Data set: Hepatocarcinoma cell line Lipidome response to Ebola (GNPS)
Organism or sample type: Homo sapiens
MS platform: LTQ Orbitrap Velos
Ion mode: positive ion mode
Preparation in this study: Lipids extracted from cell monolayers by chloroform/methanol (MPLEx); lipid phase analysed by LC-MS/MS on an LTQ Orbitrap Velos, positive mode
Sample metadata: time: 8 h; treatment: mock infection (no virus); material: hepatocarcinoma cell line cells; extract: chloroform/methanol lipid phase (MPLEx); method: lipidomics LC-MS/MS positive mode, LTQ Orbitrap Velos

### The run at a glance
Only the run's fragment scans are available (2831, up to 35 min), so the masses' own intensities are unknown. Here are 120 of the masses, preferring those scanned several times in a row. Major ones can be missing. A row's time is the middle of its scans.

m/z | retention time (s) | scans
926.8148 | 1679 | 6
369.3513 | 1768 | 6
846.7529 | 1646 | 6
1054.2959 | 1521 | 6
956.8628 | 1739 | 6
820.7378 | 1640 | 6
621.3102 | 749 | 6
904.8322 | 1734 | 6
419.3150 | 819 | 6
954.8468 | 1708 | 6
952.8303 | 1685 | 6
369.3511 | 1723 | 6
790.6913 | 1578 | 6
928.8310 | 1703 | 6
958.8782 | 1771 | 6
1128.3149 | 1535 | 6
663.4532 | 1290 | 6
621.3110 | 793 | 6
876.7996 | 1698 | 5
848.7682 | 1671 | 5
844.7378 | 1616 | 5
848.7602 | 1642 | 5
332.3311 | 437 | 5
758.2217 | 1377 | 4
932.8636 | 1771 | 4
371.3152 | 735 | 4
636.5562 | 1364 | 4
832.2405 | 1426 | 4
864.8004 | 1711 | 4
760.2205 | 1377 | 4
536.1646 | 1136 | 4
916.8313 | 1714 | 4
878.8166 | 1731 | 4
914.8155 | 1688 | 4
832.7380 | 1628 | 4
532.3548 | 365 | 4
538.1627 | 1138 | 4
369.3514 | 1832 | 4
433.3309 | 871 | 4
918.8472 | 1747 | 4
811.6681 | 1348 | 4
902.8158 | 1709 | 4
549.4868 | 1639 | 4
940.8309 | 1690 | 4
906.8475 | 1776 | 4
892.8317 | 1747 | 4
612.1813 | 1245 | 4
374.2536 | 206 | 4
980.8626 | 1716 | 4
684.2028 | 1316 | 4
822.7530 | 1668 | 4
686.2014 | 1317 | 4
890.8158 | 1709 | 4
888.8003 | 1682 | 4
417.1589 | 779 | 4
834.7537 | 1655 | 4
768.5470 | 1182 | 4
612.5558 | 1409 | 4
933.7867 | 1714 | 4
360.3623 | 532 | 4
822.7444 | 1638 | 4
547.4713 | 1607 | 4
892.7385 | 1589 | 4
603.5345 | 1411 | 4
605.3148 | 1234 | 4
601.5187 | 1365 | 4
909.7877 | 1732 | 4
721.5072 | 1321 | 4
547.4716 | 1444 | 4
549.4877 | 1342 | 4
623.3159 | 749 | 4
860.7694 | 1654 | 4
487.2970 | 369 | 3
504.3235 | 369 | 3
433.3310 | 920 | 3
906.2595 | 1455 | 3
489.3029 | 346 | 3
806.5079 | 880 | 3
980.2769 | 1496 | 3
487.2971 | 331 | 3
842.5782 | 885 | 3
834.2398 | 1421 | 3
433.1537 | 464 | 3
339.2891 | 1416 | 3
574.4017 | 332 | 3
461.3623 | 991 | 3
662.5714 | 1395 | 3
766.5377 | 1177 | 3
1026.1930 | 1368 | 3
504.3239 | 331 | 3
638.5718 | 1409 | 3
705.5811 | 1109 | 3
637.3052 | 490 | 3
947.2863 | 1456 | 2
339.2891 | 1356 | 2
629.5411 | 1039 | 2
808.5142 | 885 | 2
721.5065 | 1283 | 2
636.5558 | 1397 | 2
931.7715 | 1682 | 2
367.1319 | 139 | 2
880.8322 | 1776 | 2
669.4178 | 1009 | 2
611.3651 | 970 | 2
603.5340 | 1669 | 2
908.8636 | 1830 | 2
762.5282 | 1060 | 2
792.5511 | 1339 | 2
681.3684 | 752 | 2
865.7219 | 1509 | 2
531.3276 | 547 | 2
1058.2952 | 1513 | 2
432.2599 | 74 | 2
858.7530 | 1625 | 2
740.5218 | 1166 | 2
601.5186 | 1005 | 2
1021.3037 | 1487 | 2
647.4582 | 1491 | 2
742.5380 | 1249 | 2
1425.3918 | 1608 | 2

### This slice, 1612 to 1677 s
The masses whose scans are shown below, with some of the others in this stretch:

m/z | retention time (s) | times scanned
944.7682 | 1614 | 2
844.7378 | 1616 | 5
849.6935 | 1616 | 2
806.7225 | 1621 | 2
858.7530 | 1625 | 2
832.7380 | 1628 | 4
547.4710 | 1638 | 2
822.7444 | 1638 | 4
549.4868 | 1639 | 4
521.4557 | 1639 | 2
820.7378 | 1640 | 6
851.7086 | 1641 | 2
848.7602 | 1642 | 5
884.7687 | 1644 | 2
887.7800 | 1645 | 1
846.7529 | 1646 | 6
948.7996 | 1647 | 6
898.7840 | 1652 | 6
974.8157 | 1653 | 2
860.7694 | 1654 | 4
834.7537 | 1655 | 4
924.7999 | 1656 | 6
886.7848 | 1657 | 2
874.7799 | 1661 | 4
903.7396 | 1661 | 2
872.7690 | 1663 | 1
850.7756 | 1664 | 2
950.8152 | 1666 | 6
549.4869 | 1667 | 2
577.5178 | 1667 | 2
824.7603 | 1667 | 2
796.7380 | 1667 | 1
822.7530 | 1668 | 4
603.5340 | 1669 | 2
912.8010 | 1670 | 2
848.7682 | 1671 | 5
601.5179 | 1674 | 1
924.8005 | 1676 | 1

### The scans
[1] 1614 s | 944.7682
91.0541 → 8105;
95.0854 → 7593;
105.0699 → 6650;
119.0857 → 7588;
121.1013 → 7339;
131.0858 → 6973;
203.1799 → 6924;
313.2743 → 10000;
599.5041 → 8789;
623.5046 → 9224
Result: [M+NH4]+ of TG 58:10, C61H98O6 (rule-based lipid annotation). Only the total of carbons and double bonds is known.
Peak formulas, by exact mass:
- 623.5046 C41H67O4+
- 599.5041 C39H67O4+
- 313.2743 C19H37O3+
- 203.1799 C15H23+
- 131.0858 C10H11+
- 121.1013 C9H13+
- 119.0857 C9H11+
- 105.0699 C8H9+
- 95.0854 C7H11+
- 91.0541 C7H7+

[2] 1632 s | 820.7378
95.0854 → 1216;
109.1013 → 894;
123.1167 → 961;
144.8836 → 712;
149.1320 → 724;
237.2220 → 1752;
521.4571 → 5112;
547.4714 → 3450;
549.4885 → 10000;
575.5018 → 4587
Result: Level 3: TG 48:2 | C51H94O6 | [M+NH4]+. Only the total of carbons and double bonds is known.
Peak formulas, by exact mass:
- 575.5018 C37H67O4+
- 549.4885 C35H65O4+
- 547.4714 C35H63O4+
- 521.4571 C33H61O4+
- 237.2220 C16H29O+
- 149.1320 C11H17+
- 123.1167 C9H15+
- 109.1013 C8H13+
- 95.0854 C7H11+

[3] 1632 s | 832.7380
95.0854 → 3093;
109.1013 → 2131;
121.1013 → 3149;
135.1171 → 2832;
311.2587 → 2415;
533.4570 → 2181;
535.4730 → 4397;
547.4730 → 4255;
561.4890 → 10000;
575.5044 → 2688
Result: Lipid: TG 49:3 (C52H94O6, [M+NH4]+).
Peak formulas, by exact mass:
- 575.5044 C37H67O4+
- 561.4890 C36H65O4+
- 547.4730 C35H63O4+
- 535.4730 C34H63O4+
- 533.4570 C34H61O4+
- 311.2587 C19H35O3+
- 135.1171 C10H15+
- 121.1013 C9H13+
- 109.1013 C8H13+
- 95.0854 C7H11+

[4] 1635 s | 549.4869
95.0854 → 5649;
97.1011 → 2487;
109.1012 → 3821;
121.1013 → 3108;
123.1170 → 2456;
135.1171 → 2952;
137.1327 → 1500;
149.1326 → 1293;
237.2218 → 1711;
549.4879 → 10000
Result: Composition C35H65O4+; not identified further. (p = 0.99). Likely class: Glycerolipids.
Peak formulas, by exact mass:
- 549.4879 C35H65O4+ (precursor)
- 237.2218 C16H29O+
- 149.1326 C11H17+
- 137.1327 C10H17+
- 135.1171 C10H15+
- 123.1170 C9H15+
- 121.1013 C9H13+
- 109.1012 C8H13+
- 97.1011 C7H13+
- 95.0854 C7H11+

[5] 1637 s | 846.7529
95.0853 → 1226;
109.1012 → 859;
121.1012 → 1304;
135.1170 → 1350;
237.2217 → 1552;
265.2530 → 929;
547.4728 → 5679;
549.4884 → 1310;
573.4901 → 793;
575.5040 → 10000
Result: [M+NH4]+ of TG 50:3, C53H96O6 (rule-based lipid annotation). Sum composition; the individual chains are not resolved.
Peak formulas, by exact mass:
- 575.5040 C37H67O4+
- 573.4901 C37H65O4+
- 549.4884 C35H65O4+
- 547.4728 C35H63O4+
- 265.2530 C18H33O+
- 237.2217 C16H29O+
- 135.1170 C10H15+
- 121.1012 C9H13+
- 109.1012 C8H13+
- 95.0853 C7H11+

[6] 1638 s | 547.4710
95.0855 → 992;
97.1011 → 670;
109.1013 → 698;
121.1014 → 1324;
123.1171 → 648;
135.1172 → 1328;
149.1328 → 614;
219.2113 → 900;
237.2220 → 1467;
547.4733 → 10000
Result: Composition C35H63O4+; not identified further. (p = 0.97).
Peak formulas, by exact mass:
- 547.4733 C35H63O4+ (precursor)
- 237.2220 C16H29O+
- 219.2113 C16H27+
- 149.1328 C11H17+
- 135.1172 C10H15+
- 123.1171 C9H15+
- 121.1014 C9H13+
- 109.1013 C8H13+
- 97.1011 C7H13+
- 95.0855 C7H11+

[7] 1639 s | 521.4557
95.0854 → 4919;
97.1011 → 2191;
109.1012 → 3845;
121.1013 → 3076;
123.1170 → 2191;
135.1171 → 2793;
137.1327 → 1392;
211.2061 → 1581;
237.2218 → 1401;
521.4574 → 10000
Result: Composition C33H61O4+; not identified further. (p = 1.00). Likely class: Glycerolipids.
Peak formulas, by exact mass:
- 521.4574 C33H61O4+ (precursor)
- 237.2218 C16H29O+
- 211.2061 C14H27O+
- 137.1327 C10H17+
- 135.1171 C10H15+
- 123.1170 C9H15+
- 121.1013 C9H13+
- 109.1012 C8H13+
- 97.1011 C7H13+
- 95.0854 C7H11+

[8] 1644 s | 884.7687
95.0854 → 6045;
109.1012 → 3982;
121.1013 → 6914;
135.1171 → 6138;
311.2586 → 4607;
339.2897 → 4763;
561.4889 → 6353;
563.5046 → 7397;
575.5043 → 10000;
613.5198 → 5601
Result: triacylglycerol; TG 53:5; C56H98O6; [M+NH4]+.
Peak formulas, by exact mass:
- 613.5198 C40H69O4+
- 575.5043 C37H67O4+
- 563.5046 C36H67O4+
- 561.4889 C36H65O4+
- 339.2897 C21H39O3+
- 311.2586 C19H35O3+
- 135.1171 C10H15+
- 121.1013 C9H13+
- 109.1012 C8H13+
- 95.0854 C7H11+

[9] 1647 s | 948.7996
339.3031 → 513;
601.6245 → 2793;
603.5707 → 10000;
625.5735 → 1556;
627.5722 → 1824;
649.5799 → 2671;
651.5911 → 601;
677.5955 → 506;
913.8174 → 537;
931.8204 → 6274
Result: Composition C61H106NO6+; not identified further. (p = 0.92). Likely class: Glycerolipids.
Peak formulas, by exact mass:
- 651.5911 C41H79O5+
- 627.5722 C42H75O3+
- 625.5735 C46H73+
- 603.5707 C40H75O3+

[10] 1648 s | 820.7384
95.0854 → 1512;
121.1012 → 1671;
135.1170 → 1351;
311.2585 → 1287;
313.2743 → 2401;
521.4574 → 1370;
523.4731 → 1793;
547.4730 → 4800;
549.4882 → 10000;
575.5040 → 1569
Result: [M+NH4]+ of TG 48:2, C51H94O6 (rule-based lipid annotation). Only the total of carbons and double bonds is known.
Peak formulas, by exact mass:
- 575.5040 C37H67O4+
- 549.4882 C35H65O4+
- 547.4730 C35H63O4+
- 523.4731 C33H63O4+
- 521.4574 C33H61O4+
- 313.2743 C19H37O3+
- 311.2585 C19H35O3+
- 135.1170 C10H15+
- 121.1012 C9H13+
- 95.0854 C7H11+

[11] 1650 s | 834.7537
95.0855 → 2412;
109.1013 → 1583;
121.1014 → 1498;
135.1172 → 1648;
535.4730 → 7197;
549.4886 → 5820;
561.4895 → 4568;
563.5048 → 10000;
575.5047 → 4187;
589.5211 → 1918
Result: triacylglycerol; TG 49:2; C52H96O6; [M+NH4]+.
Peak formulas, by exact mass:
- 589.5211 C38H69O4+
- 575.5047 C37H67O4+
- 563.5048 C36H67O4+
- 561.4895 C36H65O4+
- 549.4886 C35H65O4+
- 535.4730 C34H63O4+
- 135.1172 C10H15+
- 121.1014 C9H13+
- 109.1013 C8H13+
- 95.0855 C7H11+

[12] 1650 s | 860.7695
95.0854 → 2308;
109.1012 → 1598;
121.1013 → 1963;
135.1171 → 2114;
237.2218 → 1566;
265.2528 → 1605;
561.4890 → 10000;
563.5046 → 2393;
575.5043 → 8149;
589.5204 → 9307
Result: Lipid: TG 51:3 (C54H98O6, [M+NH4]+). Sum composition; the individual chains are not resolved.
Peak formulas, by exact mass:
- 589.5204 C38H69O4+
- 575.5043 C37H67O4+
- 563.5046 C36H67O4+
- 561.4890 C36H65O4+
- 265.2528 C18H33O+
- 237.2218 C16H29O+
- 135.1171 C10H15+
- 121.1013 C9H13+
- 109.1012 C8H13+
- 95.0854 C7H11+

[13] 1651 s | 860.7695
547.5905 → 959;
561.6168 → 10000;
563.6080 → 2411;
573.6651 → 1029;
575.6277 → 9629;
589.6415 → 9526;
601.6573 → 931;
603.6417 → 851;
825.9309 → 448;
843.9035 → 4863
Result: Best ion formula, uncertain: C54H102NO6+. A better scan would help confirm this.

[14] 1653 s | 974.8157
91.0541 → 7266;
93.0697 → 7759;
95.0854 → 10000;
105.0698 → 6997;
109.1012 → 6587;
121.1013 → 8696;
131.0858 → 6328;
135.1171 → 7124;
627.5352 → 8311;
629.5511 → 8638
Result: Level 3: TG 60:9 | C63H104O6 | [M+NH4]+.
Peak formulas, by exact mass:
- 629.5511 C41H73O4+
- 627.5352 C41H71O4+
- 135.1171 C10H15+
- 131.0858 C10H11+
- 121.1013 C9H13+
- 109.1012 C8H13+
- 105.0698 C8H9+
- 95.0854 C7H11+
- 93.0697 C7H9+
- 91.0541 C7H7+

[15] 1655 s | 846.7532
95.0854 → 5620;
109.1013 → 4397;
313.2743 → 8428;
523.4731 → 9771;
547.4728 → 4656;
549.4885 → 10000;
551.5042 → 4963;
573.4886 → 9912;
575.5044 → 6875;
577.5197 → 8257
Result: triacylglycerol; TG 50:3; C53H96O6; [M+NH4]+. Sum composition; the individual chains are not resolved.
Peak formulas, by exact mass:
- 577.5197 C37H69O4+
- 575.5044 C37H67O4+
- 573.4886 C37H65O4+
- 551.5042 C35H67O4+
- 549.4885 C35H65O4+
- 547.4728 C35H63O4+
- 523.4731 C33H63O4+
- 313.2743 C19H37O3+
- 109.1013 C8H13+
- 95.0854 C7H11+

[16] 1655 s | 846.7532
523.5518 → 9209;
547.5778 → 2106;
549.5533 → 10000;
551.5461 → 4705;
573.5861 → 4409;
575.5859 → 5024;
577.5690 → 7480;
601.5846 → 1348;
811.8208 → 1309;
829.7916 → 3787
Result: Best ion formula, uncertain: C53H100NO6+. A better scan would help confirm this.

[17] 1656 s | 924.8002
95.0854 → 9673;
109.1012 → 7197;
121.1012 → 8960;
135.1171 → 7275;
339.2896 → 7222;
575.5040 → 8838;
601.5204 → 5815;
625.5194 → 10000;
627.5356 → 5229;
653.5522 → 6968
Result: triacylglycerol; TG 56:6; C59H102O6; [M+NH4]+.
Peak formulas, by exact mass:
- 653.5522 C43H73O4+
- 627.5356 C41H71O4+
- 625.5194 C41H69O4+
- 601.5204 C39H69O4+
- 575.5040 C37H67O4+
- 339.2896 C21H39O3+
- 135.1171 C10H15+
- 121.1012 C9H13+
- 109.1012 C8H13+
- 95.0854 C7H11+

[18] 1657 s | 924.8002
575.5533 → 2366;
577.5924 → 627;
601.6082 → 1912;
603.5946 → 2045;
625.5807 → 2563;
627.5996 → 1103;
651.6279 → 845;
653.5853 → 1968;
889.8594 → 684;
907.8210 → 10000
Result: Best ion formula, uncertain: C59H106NO6+.

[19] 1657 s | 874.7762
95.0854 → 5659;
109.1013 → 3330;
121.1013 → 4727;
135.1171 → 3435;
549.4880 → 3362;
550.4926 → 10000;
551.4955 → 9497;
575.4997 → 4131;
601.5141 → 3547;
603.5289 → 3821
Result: Best ion formula, uncertain: C55H102NO6+. What was isolated is the M+2 isotope of that ion.

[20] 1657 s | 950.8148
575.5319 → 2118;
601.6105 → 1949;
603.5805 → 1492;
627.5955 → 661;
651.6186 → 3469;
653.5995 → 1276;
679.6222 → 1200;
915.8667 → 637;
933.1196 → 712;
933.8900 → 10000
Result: Best ion formula, uncertain: C61H108NO6+.

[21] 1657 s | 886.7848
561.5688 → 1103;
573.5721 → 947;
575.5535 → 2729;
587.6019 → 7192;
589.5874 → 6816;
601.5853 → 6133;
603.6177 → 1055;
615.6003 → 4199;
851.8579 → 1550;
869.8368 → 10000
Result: Best ion formula, uncertain: C56H104NO6+.

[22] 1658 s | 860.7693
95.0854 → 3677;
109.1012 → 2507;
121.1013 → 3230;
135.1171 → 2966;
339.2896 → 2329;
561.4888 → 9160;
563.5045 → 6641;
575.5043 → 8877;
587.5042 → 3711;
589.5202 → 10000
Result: Level 3: TG 51:3 | C54H98O6 | [M+NH4]+.
Peak formulas, by exact mass:
- 589.5202 C38H69O4+
- 587.5042 C38H67O4+
- 575.5043 C37H67O4+
- 563.5045 C36H67O4+
- 561.4888 C36H65O4+
- 339.2896 C21H39O3+
- 135.1171 C10H15+
- 121.1013 C9H13+
- 109.1012 C8H13+
- 95.0854 C7H11+

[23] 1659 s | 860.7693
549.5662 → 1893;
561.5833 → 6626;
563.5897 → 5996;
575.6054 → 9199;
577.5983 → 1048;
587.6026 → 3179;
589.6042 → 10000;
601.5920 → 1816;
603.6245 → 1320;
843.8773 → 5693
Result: Best ion formula, uncertain: C54H102NO6+.

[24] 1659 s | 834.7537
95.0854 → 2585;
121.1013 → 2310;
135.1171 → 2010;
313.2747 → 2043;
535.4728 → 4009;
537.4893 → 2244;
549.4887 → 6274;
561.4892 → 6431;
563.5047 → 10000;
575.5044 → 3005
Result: triacylglycerol; TG 49:2; C52H96O6; [M+NH4]+.
Peak formulas, by exact mass:
- 575.5044 C37H67O4+
- 563.5047 C36H67O4+
- 561.4892 C36H65O4+
- 549.4887 C35H65O4+
- 537.4893 C34H65O4+
- 535.4728 C34H63O4+
- 313.2747 C19H37O3+
- 135.1171 C10H15+
- 121.1013 C9H13+
- 95.0854 C7H11+

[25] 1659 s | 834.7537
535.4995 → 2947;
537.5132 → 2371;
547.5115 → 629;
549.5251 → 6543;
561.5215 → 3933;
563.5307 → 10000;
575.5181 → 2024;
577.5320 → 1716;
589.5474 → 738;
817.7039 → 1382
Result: Best ion formula, uncertain: C52H100NO6+. A better scan would help confirm this.

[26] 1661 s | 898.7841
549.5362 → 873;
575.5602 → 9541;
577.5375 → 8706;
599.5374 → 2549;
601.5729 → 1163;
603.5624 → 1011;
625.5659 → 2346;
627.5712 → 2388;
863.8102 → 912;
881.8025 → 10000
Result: Best ion formula, uncertain: C57H104NO6+.

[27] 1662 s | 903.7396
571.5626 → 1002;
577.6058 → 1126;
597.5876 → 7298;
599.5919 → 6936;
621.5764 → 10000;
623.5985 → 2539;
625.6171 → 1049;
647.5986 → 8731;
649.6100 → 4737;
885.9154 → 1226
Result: Composition C57H100NaO6+; not identified further. A better scan would help confirm this.

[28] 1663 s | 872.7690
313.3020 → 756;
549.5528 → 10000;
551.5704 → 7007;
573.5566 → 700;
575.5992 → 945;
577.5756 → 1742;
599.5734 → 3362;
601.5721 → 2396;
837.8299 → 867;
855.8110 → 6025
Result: Best ion formula, uncertain: C55H102NO6+.

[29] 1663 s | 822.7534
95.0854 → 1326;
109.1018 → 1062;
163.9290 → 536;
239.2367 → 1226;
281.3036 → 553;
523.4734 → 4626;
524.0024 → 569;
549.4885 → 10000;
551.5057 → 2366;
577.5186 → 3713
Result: Level 3: TG 48:1 | C51H96O6 | [M+NH4]+.
Peak formulas, by exact mass:
- 577.5186 C37H69O4+
- 551.5057 C35H67O4+
- 549.4885 C35H65O4+
- 523.4734 C33H63O4+
- 239.2367 C16H31O+
- 109.1018 C8H13+
- 95.0854 C7H11+

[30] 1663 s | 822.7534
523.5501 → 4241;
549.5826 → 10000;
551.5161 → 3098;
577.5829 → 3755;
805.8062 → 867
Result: Best ion formula, uncertain: C51H100NO6+.

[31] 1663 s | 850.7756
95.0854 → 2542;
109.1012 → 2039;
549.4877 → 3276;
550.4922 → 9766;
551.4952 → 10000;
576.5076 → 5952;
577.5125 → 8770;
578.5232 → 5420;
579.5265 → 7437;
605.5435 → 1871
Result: Composition C53H102NO6+; not identified further. What was isolated is the M+2 isotope of that ion.

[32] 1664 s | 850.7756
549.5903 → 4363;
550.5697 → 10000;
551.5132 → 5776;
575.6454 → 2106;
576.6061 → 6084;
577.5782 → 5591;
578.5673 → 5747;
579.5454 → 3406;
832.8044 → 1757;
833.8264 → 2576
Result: Best ion formula, uncertain: C53H102NO6+. What was isolated is the M+2 isotope of that ion.

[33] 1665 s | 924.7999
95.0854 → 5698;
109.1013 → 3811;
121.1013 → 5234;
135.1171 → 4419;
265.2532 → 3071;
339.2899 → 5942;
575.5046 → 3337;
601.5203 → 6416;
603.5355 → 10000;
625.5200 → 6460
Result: [M+NH4]+ of TG 56:6, C59H102O6 (rule-based lipid annotation).
Peak formulas, by exact mass:
- 625.5200 C41H69O4+
- 603.5355 C39H71O4+
- 601.5203 C39H69O4+
- 575.5046 C37H67O4+
- 339.2899 C21H39O3+
- 265.2532 C18H33O+
- 135.1171 C10H15+
- 121.1013 C9H13+
- 109.1013 C8H13+
- 95.0854 C7H11+

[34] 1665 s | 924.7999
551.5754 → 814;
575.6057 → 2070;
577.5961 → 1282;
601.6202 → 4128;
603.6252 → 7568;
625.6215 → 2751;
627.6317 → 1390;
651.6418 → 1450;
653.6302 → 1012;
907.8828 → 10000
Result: Best ion formula, uncertain: C59H106NO6+.

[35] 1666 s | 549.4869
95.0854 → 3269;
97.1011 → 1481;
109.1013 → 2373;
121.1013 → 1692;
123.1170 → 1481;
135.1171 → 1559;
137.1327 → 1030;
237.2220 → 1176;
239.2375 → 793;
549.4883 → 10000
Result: Composition C35H65O4+; not identified further. (p = 0.99).
Peak formulas, by exact mass:
- 549.4883 C35H65O4+ (precursor)
- 239.2375 C16H31O+
- 237.2220 C16H29O+
- 137.1327 C10H17+
- 135.1171 C10H15+
- 123.1170 C9H15+
- 121.1013 C9H13+
- 109.1013 C8H13+
- 97.1011 C7H13+
- 95.0854 C7H11+

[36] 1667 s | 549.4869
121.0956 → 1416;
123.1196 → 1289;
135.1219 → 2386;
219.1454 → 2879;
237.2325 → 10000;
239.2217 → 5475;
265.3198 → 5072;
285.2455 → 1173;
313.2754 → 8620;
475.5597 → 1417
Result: Best ion formula, uncertain: C35H65O4+.

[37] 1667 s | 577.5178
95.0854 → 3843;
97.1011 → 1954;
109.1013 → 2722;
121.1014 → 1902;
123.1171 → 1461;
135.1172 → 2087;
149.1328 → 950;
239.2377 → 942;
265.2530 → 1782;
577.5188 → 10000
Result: Composition C37H69O4+; not identified further. (p = 1.00). Likely class: Glycerolipids.
Peak formulas, by exact mass:
- 577.5188 C37H69O4+ (precursor)
- 265.2530 C18H33O+
- 239.2377 C16H31O+
- 149.1328 C11H17+
- 135.1172 C10H15+
- 123.1171 C9H15+
- 121.1014 C9H13+
- 109.1013 C8H13+
- 97.1011 C7H13+
- 95.0854 C7H11+

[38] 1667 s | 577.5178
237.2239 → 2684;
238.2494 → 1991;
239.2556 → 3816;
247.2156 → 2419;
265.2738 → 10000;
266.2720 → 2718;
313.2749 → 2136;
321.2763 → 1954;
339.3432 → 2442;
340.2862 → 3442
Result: Best ion formula, uncertain: C37H69O4+.

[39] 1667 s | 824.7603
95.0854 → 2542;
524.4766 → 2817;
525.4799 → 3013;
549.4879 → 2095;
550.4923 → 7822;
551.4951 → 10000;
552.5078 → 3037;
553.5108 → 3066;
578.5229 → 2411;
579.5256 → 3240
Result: Best ion formula, uncertain: C51H100NO6+. What was isolated is the M+2 isotope of that ion.

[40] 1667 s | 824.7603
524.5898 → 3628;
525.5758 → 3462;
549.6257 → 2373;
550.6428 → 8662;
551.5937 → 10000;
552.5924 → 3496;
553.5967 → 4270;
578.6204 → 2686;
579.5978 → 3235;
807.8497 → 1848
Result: Best ion formula, uncertain: C51H100NO6+. What was isolated is the M+2 isotope of that ion.

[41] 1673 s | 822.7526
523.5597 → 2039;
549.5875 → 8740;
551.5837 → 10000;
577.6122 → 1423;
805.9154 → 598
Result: Best ion formula, uncertain: C51H100NO6+. A better scan would help confirm this.

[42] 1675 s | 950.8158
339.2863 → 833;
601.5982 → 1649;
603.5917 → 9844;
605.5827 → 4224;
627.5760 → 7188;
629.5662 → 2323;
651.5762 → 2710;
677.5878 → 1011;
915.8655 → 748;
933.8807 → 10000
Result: Best ion formula, uncertain: C61H108NO6+.

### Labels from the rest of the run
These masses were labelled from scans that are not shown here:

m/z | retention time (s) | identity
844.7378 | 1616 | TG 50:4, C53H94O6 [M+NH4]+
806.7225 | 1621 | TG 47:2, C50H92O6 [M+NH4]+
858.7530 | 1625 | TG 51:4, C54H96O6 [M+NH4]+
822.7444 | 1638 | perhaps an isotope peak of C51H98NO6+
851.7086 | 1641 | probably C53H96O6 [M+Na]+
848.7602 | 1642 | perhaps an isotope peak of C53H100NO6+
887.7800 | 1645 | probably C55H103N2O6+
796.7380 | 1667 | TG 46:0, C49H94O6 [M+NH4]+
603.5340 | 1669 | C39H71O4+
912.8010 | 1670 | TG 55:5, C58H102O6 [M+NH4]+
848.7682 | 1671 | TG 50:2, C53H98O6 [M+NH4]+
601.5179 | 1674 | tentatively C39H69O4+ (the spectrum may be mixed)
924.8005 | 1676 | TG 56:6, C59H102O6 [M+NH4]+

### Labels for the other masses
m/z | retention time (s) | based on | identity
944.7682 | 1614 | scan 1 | TG 58:10, C61H98O6 [M+NH4]+
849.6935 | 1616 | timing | probably [M+Na]+ of the molecule that gives 844.7378 (TG 50:4)
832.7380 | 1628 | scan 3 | TG 49:3, C52H94O6 [M+NH4]+
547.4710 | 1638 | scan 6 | C35H63O4+
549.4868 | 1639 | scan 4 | C35H65O4+
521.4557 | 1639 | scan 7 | C33H61O4+
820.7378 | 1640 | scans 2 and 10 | TG 48:2, C51H94O6 [M+NH4]+
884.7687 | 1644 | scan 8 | TG 53:5, C56H98O6 [M+NH4]+
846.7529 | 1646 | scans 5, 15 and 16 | TG 50:3, C53H96O6 [M+NH4]+
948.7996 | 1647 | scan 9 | C61H106NO6+
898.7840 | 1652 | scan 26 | tentatively C57H104NO6+
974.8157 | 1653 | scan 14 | TG 60:9, C63H104O6 [M+NH4]+
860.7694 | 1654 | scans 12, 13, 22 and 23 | TG 51:3, C54H98O6 [M+NH4]+
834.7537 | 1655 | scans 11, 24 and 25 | TG 49:2, C52H96O6 [M+NH4]+
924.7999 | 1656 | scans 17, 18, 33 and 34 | TG 56:6, C59H102O6 [M+NH4]+
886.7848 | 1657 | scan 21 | tentatively C56H104NO6+
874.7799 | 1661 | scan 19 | perhaps an isotope peak of C55H102NO6+
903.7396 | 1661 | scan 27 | probably C57H100NaO6+
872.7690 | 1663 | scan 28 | tentatively C55H102NO6+
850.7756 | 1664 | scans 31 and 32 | perhaps an isotope peak of C53H102NO6+
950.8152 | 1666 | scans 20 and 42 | tentatively C61H108NO6+
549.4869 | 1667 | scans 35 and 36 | C35H65O4+
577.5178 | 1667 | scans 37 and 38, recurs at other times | C37H69O4+ (perhaps background, or a peak's tail)
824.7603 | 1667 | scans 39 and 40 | perhaps an isotope peak of C51H100NO6+
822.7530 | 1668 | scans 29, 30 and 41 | TG 48:1, C51H96O6 [M+NH4]+

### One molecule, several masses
- At 1616 s, 2 masses probably come from one molecule, TG 50:4 (C53H94O6): 844.7378 [M+NH4]+ and 849.6935 [M+Na]+.